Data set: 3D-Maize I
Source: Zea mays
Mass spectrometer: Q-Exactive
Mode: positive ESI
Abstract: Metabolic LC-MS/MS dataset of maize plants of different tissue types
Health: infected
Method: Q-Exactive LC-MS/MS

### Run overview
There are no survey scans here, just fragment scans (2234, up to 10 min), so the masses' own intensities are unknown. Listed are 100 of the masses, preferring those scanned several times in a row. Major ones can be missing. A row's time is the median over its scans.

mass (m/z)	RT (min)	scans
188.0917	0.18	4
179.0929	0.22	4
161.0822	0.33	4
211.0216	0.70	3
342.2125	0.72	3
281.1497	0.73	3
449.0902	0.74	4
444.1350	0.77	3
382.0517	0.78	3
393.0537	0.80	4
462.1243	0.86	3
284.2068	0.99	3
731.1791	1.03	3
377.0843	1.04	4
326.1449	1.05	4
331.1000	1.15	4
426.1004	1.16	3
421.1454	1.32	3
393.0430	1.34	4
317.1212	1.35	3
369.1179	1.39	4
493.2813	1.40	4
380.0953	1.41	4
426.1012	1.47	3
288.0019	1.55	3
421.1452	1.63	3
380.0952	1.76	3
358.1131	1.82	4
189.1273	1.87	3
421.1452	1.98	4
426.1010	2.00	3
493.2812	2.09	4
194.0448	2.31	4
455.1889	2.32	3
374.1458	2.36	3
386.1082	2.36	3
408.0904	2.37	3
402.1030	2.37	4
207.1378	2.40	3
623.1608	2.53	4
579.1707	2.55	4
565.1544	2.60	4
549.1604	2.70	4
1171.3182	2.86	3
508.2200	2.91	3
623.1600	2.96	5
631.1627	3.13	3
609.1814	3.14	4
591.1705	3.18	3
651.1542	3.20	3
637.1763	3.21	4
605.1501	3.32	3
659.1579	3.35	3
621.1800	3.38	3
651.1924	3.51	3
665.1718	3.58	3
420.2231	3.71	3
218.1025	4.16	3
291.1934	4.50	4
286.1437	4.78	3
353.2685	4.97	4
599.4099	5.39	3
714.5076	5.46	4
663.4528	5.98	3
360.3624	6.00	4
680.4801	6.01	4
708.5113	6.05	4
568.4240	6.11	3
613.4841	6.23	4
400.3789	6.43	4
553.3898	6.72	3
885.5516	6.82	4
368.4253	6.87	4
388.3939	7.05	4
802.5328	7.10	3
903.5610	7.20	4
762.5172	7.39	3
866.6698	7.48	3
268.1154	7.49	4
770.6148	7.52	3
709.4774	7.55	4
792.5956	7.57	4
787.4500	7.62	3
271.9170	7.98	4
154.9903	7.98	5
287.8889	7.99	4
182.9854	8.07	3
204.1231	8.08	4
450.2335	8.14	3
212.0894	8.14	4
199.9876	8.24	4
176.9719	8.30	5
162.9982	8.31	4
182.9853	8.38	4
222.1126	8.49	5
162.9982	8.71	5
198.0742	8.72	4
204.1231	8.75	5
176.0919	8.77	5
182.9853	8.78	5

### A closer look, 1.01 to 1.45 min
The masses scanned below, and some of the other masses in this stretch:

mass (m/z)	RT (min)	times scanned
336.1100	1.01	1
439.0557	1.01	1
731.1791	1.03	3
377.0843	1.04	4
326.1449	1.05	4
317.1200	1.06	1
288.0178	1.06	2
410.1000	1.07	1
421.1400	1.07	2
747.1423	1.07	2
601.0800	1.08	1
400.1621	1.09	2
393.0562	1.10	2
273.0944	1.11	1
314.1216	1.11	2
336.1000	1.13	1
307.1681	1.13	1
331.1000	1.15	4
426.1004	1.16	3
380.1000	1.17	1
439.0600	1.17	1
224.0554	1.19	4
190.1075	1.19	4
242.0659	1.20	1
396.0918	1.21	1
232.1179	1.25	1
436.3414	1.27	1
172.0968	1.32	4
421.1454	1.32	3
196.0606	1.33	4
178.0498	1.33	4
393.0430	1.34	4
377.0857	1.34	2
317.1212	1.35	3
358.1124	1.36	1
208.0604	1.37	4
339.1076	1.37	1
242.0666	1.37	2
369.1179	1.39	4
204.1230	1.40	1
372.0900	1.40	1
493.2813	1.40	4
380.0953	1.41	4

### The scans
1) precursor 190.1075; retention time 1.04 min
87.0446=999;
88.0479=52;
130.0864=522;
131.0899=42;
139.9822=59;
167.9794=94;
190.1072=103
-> Ion formula C8H16NO4+; adduct and structure open. Class: Carboxylic acids and derivatives.
Peak formulas, by exact mass:
  190.1072 = C8H16NO4+ precursor
  130.0864 = C6H12NO2+ loss of C2H4O2
  87.0446 = C4H7O2+ loss of C4H9NO2

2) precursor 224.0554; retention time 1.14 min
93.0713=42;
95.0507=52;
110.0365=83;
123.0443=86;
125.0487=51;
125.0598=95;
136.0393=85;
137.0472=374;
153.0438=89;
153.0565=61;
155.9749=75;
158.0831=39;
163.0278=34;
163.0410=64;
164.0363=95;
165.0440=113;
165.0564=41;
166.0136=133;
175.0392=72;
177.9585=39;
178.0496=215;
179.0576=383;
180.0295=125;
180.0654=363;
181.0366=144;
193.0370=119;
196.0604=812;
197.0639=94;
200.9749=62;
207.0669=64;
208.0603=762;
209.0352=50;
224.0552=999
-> Ion formula probably C10H10NO5+.
Peak formulas, by exact mass:
  224.0552 = C10H10NO5+ precursor
  196.0604 = C9H10NO4+ loss of CO
  193.0370 = C9H7NO4+•
  181.0366 = C8H7NO4+•
  180.0654 = C9H10NO3+ loss of CO2
  180.0295 = C8H6NO4+ loss of C2H4O
  179.0576 = C9H9NO3+•
  178.0496 = C9H8NO3+ loss of CH2O2
  166.0136 = C7H4NO4+ loss of C3H6O
  137.0472 = C7H7NO2+•
  136.0393 = C7H6NO2+ loss of C3H4O3
  125.0598 = C7H9O2+ loss of C3HNO3
  123.0443 = C7H7O2+ loss of C3H3NO3
  110.0365 = C6H6O2+•

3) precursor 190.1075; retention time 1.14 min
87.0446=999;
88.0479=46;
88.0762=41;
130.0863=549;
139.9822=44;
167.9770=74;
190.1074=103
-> Ion formula C8H16NO4+; adduct and structure open. Class: Carboxylic acids and derivatives.
Peak formulas, by exact mass:
  190.1074 = C8H16NO4+ precursor
  130.0863 = C6H12NO2+ loss of C2H4O2
  88.0762 = C4H10NO+ loss of C4H6O3
  87.0446 = C4H7O2+ loss of C4H9NO2

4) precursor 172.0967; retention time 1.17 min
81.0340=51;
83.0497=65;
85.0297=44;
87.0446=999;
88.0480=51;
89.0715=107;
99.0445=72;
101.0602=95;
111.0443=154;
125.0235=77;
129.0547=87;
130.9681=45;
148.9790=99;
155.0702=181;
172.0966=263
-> Ion formula C8H14NO3+; adduct and structure open.
Peak formulas, by exact mass:
  172.0966 = C8H14NO3+ precursor
  155.0702 = C8H11O3+ loss of NH3
  129.0547 = C6H9O3+ loss of C2H5N
  111.0443 = C6H7O2+ loss of C2H7NO
  101.0602 = C5H9O2+ loss of C3H5NO
  99.0445 = C5H7O2+ loss of C3H7NO
  87.0446 = C4H7O2+ loss of C4H7NO
  83.0497 = C5H7O+ loss of C3H7NO2
  81.0340 = C5H5O+ loss of C3H9NO2

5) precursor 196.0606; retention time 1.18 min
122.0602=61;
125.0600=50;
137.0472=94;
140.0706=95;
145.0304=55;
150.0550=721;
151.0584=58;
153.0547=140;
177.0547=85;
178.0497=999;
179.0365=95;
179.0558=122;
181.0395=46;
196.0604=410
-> Ion C9H10NO4+, likely [M+H]+ of C9H9NO4; structure open.
Peak formulas, by exact mass:
  196.0604 = C9H10NO4+ precursor
  178.0497 = C9H8NO3+ loss of H2O
  153.0547 = C8H9O3+ loss of HNCO
  150.0550 = C8H8NO2+ loss of CH2O2
  140.0706 = C7H10NO2+ loss of C2O2
  125.0600 = C7H9O2+ loss of C2HNO2
  122.0602 = C7H8NO+ loss of C2H2O3
Chance of each structure for C9H9NO4 [M+H]+:
  2-Hydroxy-7-methoxy-2H-1,4-benzoxazin-3(4H)-one, COc1ccc2c(c1)OC(O)C(=O)N2 (33%)
  not listed (67%)

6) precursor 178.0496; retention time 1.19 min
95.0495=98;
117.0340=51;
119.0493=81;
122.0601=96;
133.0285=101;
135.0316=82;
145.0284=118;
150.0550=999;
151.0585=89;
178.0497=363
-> Ion formula C9H8NO3+; adduct and structure open.
Peak formulas, by exact mass:
  178.0497 = C9H8NO3+ precursor
  150.0550 = C8H8NO2+ loss of CO
  133.0285 = C8H5O2+ loss of CH3NO
  122.0601 = C7H8NO+ loss of C2O2
  119.0493 = C8H7O+ loss of CHNO2
  117.0340 = C8H5O+ loss of CH3NO2
  95.0495 = C6H7O+ loss of C3HNO2

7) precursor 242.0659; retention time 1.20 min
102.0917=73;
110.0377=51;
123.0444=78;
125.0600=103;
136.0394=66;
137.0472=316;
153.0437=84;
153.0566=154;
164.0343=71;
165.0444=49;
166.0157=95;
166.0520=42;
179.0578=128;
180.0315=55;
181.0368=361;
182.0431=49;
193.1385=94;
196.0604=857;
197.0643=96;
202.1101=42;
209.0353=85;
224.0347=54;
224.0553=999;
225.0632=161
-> Ion formula C10H12NO6+; adduct and structure open.
Peak formulas, by exact mass:
  225.0632 = C10H11NO5+•
  224.0553 = C10H10NO5+ loss of H2O
  196.0604 = C9H10NO4+ loss of CH2O2
  181.0368 = C8H7NO4+•
  179.0578 = C9H9NO3+•
  164.0343 = C8H6NO3+ loss of C2H6O3
  137.0472 = C7H7NO2+•
  136.0394 = C7H6NO2+ loss of C3H6O4
  125.0600 = C7H9O2+ loss of C3H3NO4
  123.0444 = C7H7O2+ loss of C3H5NO4

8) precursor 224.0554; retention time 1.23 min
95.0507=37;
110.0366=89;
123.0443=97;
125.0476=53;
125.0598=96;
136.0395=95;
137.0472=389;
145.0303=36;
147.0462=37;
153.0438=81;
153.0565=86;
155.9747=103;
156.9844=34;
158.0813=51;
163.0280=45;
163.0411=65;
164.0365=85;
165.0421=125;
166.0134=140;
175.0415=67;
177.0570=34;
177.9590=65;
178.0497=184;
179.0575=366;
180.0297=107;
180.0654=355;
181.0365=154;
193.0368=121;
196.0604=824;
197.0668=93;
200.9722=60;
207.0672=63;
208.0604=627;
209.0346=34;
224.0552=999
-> Ion formula probably C10H10NO5+.
Peak formulas, by exact mass:
  224.0552 = C10H10NO5+ precursor
  196.0604 = C9H10NO4+ loss of CO
  193.0368 = C9H7NO4+•
  181.0365 = C8H7NO4+•
  180.0654 = C9H10NO3+ loss of CO2
  180.0297 = C8H6NO4+ loss of C2H4O
  179.0575 = C9H9NO3+•
  178.0497 = C9H8NO3+ loss of CH2O2
  166.0134 = C7H4NO4+ loss of C3H6O
  165.0421 = C8H7NO3+•
  137.0472 = C7H7NO2+•
  136.0395 = C7H6NO2+ loss of C3H4O3
  125.0598 = C7H9O2+ loss of C3HNO3
  123.0443 = C7H7O2+ loss of C3H3NO3
  110.0366 = C6H6O2+•

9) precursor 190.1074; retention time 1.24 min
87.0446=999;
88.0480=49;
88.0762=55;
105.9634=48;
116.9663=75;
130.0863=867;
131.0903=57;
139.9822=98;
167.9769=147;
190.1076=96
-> Ion formula C8H16NO4+; adduct and structure open. Class: Carboxylic acids and derivatives.
Peak formulas, by exact mass:
  190.1076 = C8H16NO4+ precursor
  130.0863 = C6H12NO2+ loss of C2H4O2
  88.0762 = C4H10NO+ loss of C4H6O3
  87.0446 = C4H7O2+ loss of C4H9NO2

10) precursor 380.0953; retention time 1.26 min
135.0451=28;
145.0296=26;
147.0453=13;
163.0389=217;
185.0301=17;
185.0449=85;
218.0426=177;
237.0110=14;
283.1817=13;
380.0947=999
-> Ion C15H19NNaO9+, likely [M+Na]+ of C15H19NO9; structure open.
Peak formulas, by exact mass:
  380.0947 = C15H19NNaO9+ precursor
  218.0426 = C9H9NNaO4+ loss of C6H10O5
  185.0449 = C8H9O5+ loss of C7H10NNaO4
  185.0301 = C4H9O8+ loss of C11H10NNaO
  163.0389 = C9H7O3+
  135.0451 = C8H7O2+

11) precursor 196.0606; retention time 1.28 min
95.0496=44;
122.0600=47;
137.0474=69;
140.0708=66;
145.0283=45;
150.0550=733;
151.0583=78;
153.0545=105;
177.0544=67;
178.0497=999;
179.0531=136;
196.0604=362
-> Ion formula C9H10NO4+; adduct and structure open.
Peak formulas, by exact mass:
  196.0604 = C9H10NO4+ precursor
  178.0497 = C9H8NO3+ loss of H2O
  153.0545 = C8H9O3+ loss of HNCO
  150.0550 = C8H8NO2+ loss of CH2O2
  140.0708 = C7H10NO2+ loss of C2O2
  122.0600 = C7H8NO+ loss of C2H2O3
  95.0496 = C6H7O+ loss of C3H3NO3

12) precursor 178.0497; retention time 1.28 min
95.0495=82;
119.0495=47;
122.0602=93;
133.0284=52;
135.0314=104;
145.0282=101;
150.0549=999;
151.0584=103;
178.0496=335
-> Ion formula C9H8NO3+; adduct and structure open.
Peak formulas, by exact mass:
  178.0496 = C9H8NO3+ precursor
  150.0549 = C8H8NO2+ loss of CO
  135.0314 = C7H5NO2+•
  133.0284 = C8H5O2+ loss of CH3NO
  122.0602 = C7H8NO+ loss of C2O2
  119.0495 = C8H7O+ loss of CHNO2
  95.0495 = C6H7O+ loss of C3HNO2

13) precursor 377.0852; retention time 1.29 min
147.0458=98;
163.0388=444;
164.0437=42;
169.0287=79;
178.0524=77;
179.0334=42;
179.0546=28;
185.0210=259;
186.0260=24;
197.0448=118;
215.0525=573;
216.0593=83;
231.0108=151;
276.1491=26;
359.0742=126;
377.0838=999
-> Formula C16H18O9, ion [M+Na]+. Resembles Chlorogenic Acid (O=C(C=Cc1ccc(O)c(O)c1)OC1CC(O)(C(=O)O)CC(O)C1O) but not peak for peak; possibly an isomer. Could also be Cryptochlorogenic acid (O=C(C=Cc1ccc(O)c(O)c1)OC1C(O)CC(O)(C(=O)O)CC1O). Class: Organic oxygen compounds > Organooxygen compounds.
Peak formulas, by exact mass:
  377.0838 = C16H18NaO9+ precursor
  359.0742 = C16H16NaO8+ loss of H2O
  215.0525 = C7H12NaO6+ loss of C9H6O3
  197.0448 = C9H9O5+ loss of C7H9NaO4
  185.0210 = C9H6NaO3+ loss of C7H12O6
  179.0334 = C9H7O4+ loss of C7H11NaO5
  163.0388 = C9H7O3+

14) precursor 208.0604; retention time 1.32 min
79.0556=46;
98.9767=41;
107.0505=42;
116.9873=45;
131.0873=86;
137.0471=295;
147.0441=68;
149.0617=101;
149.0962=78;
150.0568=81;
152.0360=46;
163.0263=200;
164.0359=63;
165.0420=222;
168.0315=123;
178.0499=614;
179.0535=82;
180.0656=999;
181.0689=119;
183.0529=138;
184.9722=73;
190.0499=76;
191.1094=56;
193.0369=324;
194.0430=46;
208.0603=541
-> Ion formula C10H10NO4+; adduct and structure open.
Peak formulas, by exact mass:
  208.0603 = C10H10NO4+ precursor
  193.0369 = C9H7NO4+•
  190.0499 = C10H8NO3+ loss of H2O
  183.0529 = C8H9NO4+•
  180.0656 = C9H10NO3+ loss of CO
  178.0499 = C9H8NO3+ loss of CH2O
  165.0420 = C8H7NO3+•
  163.0263 = C8H5NO3+•
  147.0441 = C9H7O2+ loss of CH3NO2
  137.0471 = C7H7NO2+•

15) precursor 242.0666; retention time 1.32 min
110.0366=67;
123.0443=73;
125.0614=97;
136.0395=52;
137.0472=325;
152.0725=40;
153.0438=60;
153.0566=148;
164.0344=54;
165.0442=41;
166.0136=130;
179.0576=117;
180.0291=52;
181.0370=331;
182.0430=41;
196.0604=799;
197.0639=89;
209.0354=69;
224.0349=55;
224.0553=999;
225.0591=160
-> Ion C10H12NO6+, likely [M+H]+ of C10H11NO6; structure open.
Peak formulas, by exact mass:
  224.0553 = C10H10NO5+ loss of H2O
  196.0604 = C9H10NO4+ loss of CH2O2
  181.0370 = C8H7NO4+•
  180.0291 = C8H6NO4+ loss of C2H6O2
  179.0576 = C9H9NO3+•
  166.0136 = C7H4NO4+ loss of C3H8O2
  164.0344 = C8H6NO3+ loss of C2H6O3
  137.0472 = C7H7NO2+•
  136.0395 = C7H6NO2+ loss of C3H6O4
  123.0443 = C7H7O2+ loss of C3H5NO4
Chance of each structure for C10H11NO6 [M+H]+:
  2,4-Dihydroxy-7,8-dimethoxy-2H-1,4-benzoxazin-3(4H)-one, COc1ccc2c(c1OC)OC(O)C(=O)N2O (15%)
  2,4-Dihydroxy-6,7-dimethoxy-2H-1,4-benzoxazin-3(4H)-one, COc1cc2c(cc1OC)N(O)C(=O)C(O)O2 (8%)
  COc1cc(CC(=O)O)c([N+](=O)[O-])cc1OC (4%)
  not listed (73%)

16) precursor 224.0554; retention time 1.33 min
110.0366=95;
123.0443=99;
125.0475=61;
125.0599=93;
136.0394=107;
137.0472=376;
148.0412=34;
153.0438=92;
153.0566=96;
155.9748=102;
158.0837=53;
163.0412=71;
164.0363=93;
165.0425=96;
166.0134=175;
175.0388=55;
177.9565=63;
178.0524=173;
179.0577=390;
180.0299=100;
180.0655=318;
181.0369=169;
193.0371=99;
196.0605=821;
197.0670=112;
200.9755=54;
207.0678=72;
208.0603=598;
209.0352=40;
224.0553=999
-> Ion formula probably C10H10NO5+.
Peak formulas, by exact mass:
  224.0553 = C10H10NO5+ precursor
  196.0605 = C9H10NO4+ loss of CO
  193.0371 = C9H7NO4+•
  181.0369 = C8H7NO4+•
  180.0655 = C9H10NO3+ loss of CO2
  180.0299 = C8H6NO4+ loss of C2H4O
  179.0577 = C9H9NO3+•
  166.0134 = C7H4NO4+ loss of C3H6O
  165.0425 = C8H7NO3+•
  137.0472 = C7H7NO2+•
  136.0394 = C7H6NO2+ loss of C3H4O3
  125.0599 = C7H9O2+ loss of C3HNO3
  123.0443 = C7H7O2+ loss of C3H3NO3
  110.0366 = C6H6O2+•

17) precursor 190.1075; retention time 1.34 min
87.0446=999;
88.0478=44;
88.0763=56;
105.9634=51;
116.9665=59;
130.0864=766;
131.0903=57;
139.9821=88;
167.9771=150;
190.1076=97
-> Ion formula C8H16NO4+; adduct and structure open. Class: Carboxylic acids and derivatives.
Peak formulas, by exact mass:
  190.1076 = C8H16NO4+ precursor
  130.0864 = C6H12NO2+ loss of C2H4O2
  88.0763 = C4H10NO+ loss of C4H6O3
  87.0446 = C4H7O2+ loss of C4H9NO2

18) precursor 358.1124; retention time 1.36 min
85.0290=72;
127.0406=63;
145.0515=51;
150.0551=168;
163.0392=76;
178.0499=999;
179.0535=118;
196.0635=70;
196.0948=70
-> Elutes with scan 10, and the two masses fit one molecule, C15H19NO9, as [M+Na]+ there and [M+H]+ here. Likely HMBOA + O-Hex, COc1ccc2c(c1)OC(OC1OC(CO)C(O)C(O)C1O)C(=O)N2 or a close isomer (C15H19NO9, [M+H]+).
Peak formulas, by exact mass:
  178.0499 = C9H8NO3+ loss of C6H12O6
  163.0392 = C9H7O3+ loss of C6H13NO6
  150.0551 = C8H8NO2+
  85.0290 = C4H5O2+

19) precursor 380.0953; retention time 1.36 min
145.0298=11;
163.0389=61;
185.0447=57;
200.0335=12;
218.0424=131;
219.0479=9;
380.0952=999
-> Elutes with scan 18, and together they fit one molecule, C15H19NO9, as [M+H]+ there and [M+Na]+ here. That would make the ion C15H19NNaO9+.
Peak formulas, by exact mass:
  380.0952 = C15H19NNaO9+ precursor
  218.0424 = C9H9NNaO4+ loss of C6H10O5
  200.0335 = C11H6NO3+
  185.0447 = C8H9O5+ loss of C7H10NNaO4
  163.0389 = C9H7O3+

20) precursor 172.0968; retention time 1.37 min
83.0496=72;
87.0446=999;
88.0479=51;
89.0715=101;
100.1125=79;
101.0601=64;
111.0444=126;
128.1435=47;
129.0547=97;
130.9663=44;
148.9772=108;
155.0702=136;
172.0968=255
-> Ion formula C8H14NO3+; adduct and structure open.
Peak formulas, by exact mass:
  172.0968 = C8H14NO3+ precursor
  155.0702 = C8H11O3+ loss of NH3
  129.0547 = C6H9O3+ loss of C2H5N
  111.0444 = C6H7O2+ loss of C2H7NO
  101.0601 = C5H9O2+ loss of C3H5NO
  100.1125 = C6H14N+ loss of C2O3
  87.0446 = C4H7O2+ loss of C4H7NO
  83.0496 = C5H7O+ loss of C3H7NO2

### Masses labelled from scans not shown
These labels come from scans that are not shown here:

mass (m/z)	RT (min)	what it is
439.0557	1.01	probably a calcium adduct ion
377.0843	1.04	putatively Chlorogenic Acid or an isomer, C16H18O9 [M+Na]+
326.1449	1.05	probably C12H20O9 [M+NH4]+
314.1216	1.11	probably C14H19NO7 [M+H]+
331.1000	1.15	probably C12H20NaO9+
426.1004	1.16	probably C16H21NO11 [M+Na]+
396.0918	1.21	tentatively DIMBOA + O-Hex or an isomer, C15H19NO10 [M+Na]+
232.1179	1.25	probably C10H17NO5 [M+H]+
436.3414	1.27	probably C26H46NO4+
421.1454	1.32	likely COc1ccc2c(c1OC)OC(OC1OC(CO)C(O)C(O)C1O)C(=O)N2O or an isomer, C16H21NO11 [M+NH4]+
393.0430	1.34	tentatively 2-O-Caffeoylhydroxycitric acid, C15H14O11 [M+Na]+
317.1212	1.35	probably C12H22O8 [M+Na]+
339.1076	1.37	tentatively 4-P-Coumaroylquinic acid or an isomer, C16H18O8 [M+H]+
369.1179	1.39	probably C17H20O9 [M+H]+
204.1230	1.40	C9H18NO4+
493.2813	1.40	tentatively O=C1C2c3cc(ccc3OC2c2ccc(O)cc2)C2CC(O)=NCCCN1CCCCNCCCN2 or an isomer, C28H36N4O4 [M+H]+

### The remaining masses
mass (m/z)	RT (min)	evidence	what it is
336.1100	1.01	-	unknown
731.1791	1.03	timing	probably [2M+Na]+ of the molecule that gives 377.0843 (putatively Chlorogenic Acid or an isomer)
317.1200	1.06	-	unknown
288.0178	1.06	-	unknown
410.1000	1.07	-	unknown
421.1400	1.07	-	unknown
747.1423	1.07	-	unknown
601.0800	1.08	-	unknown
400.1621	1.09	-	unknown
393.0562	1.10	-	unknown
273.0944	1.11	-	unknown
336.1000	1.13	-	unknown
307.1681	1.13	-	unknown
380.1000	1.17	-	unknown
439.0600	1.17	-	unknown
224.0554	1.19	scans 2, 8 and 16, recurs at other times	tentatively C10H10NO5+ (perhaps background, or a peak's tail)
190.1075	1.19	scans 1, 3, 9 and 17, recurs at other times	C8H16NO4+ (perhaps background, or a peak's tail)
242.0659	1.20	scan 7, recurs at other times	C10H12NO6+ (perhaps background, or a peak's tail)
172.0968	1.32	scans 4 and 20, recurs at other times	C8H14NO3+ (perhaps background, or a peak's tail)
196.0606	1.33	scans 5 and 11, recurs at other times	probably C9H9NO4 [M+H]+ (perhaps background, or a peak's tail)
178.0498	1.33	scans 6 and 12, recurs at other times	C9H8NO3+ (perhaps background, or a peak's tail)
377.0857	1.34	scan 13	tentatively Chlorogenic Acid or an isomer, C16H18O9 [M+Na]+
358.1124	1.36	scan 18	likely HMBOA + O-Hex or an isomer, C15H19NO9 [M+H]+
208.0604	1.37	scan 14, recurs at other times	C10H10NO4+ (perhaps background, or a peak's tail)
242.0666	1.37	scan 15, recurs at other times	probably C10H11NO6 [M+H]+ (perhaps background, or a peak's tail)
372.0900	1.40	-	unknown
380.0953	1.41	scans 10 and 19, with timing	probably [M+Na]+ of the molecule that gives 358.1124 (likely HMBOA + O-Hex or an isomer)

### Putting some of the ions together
- At 1.04 min, 2 masses probably come from one molecule, putatively Chlorogenic Acid or an isomer (C16H18O9): 377.0843 [M+Na]+ and 731.1791 [2M+Na]+.
- At 1.36 min, 2 masses probably come from one molecule, likely HMBOA + O-Hex or an isomer (C15H19NO9): 358.1124 [M+H]+ and 380.0953 [M+Na]+.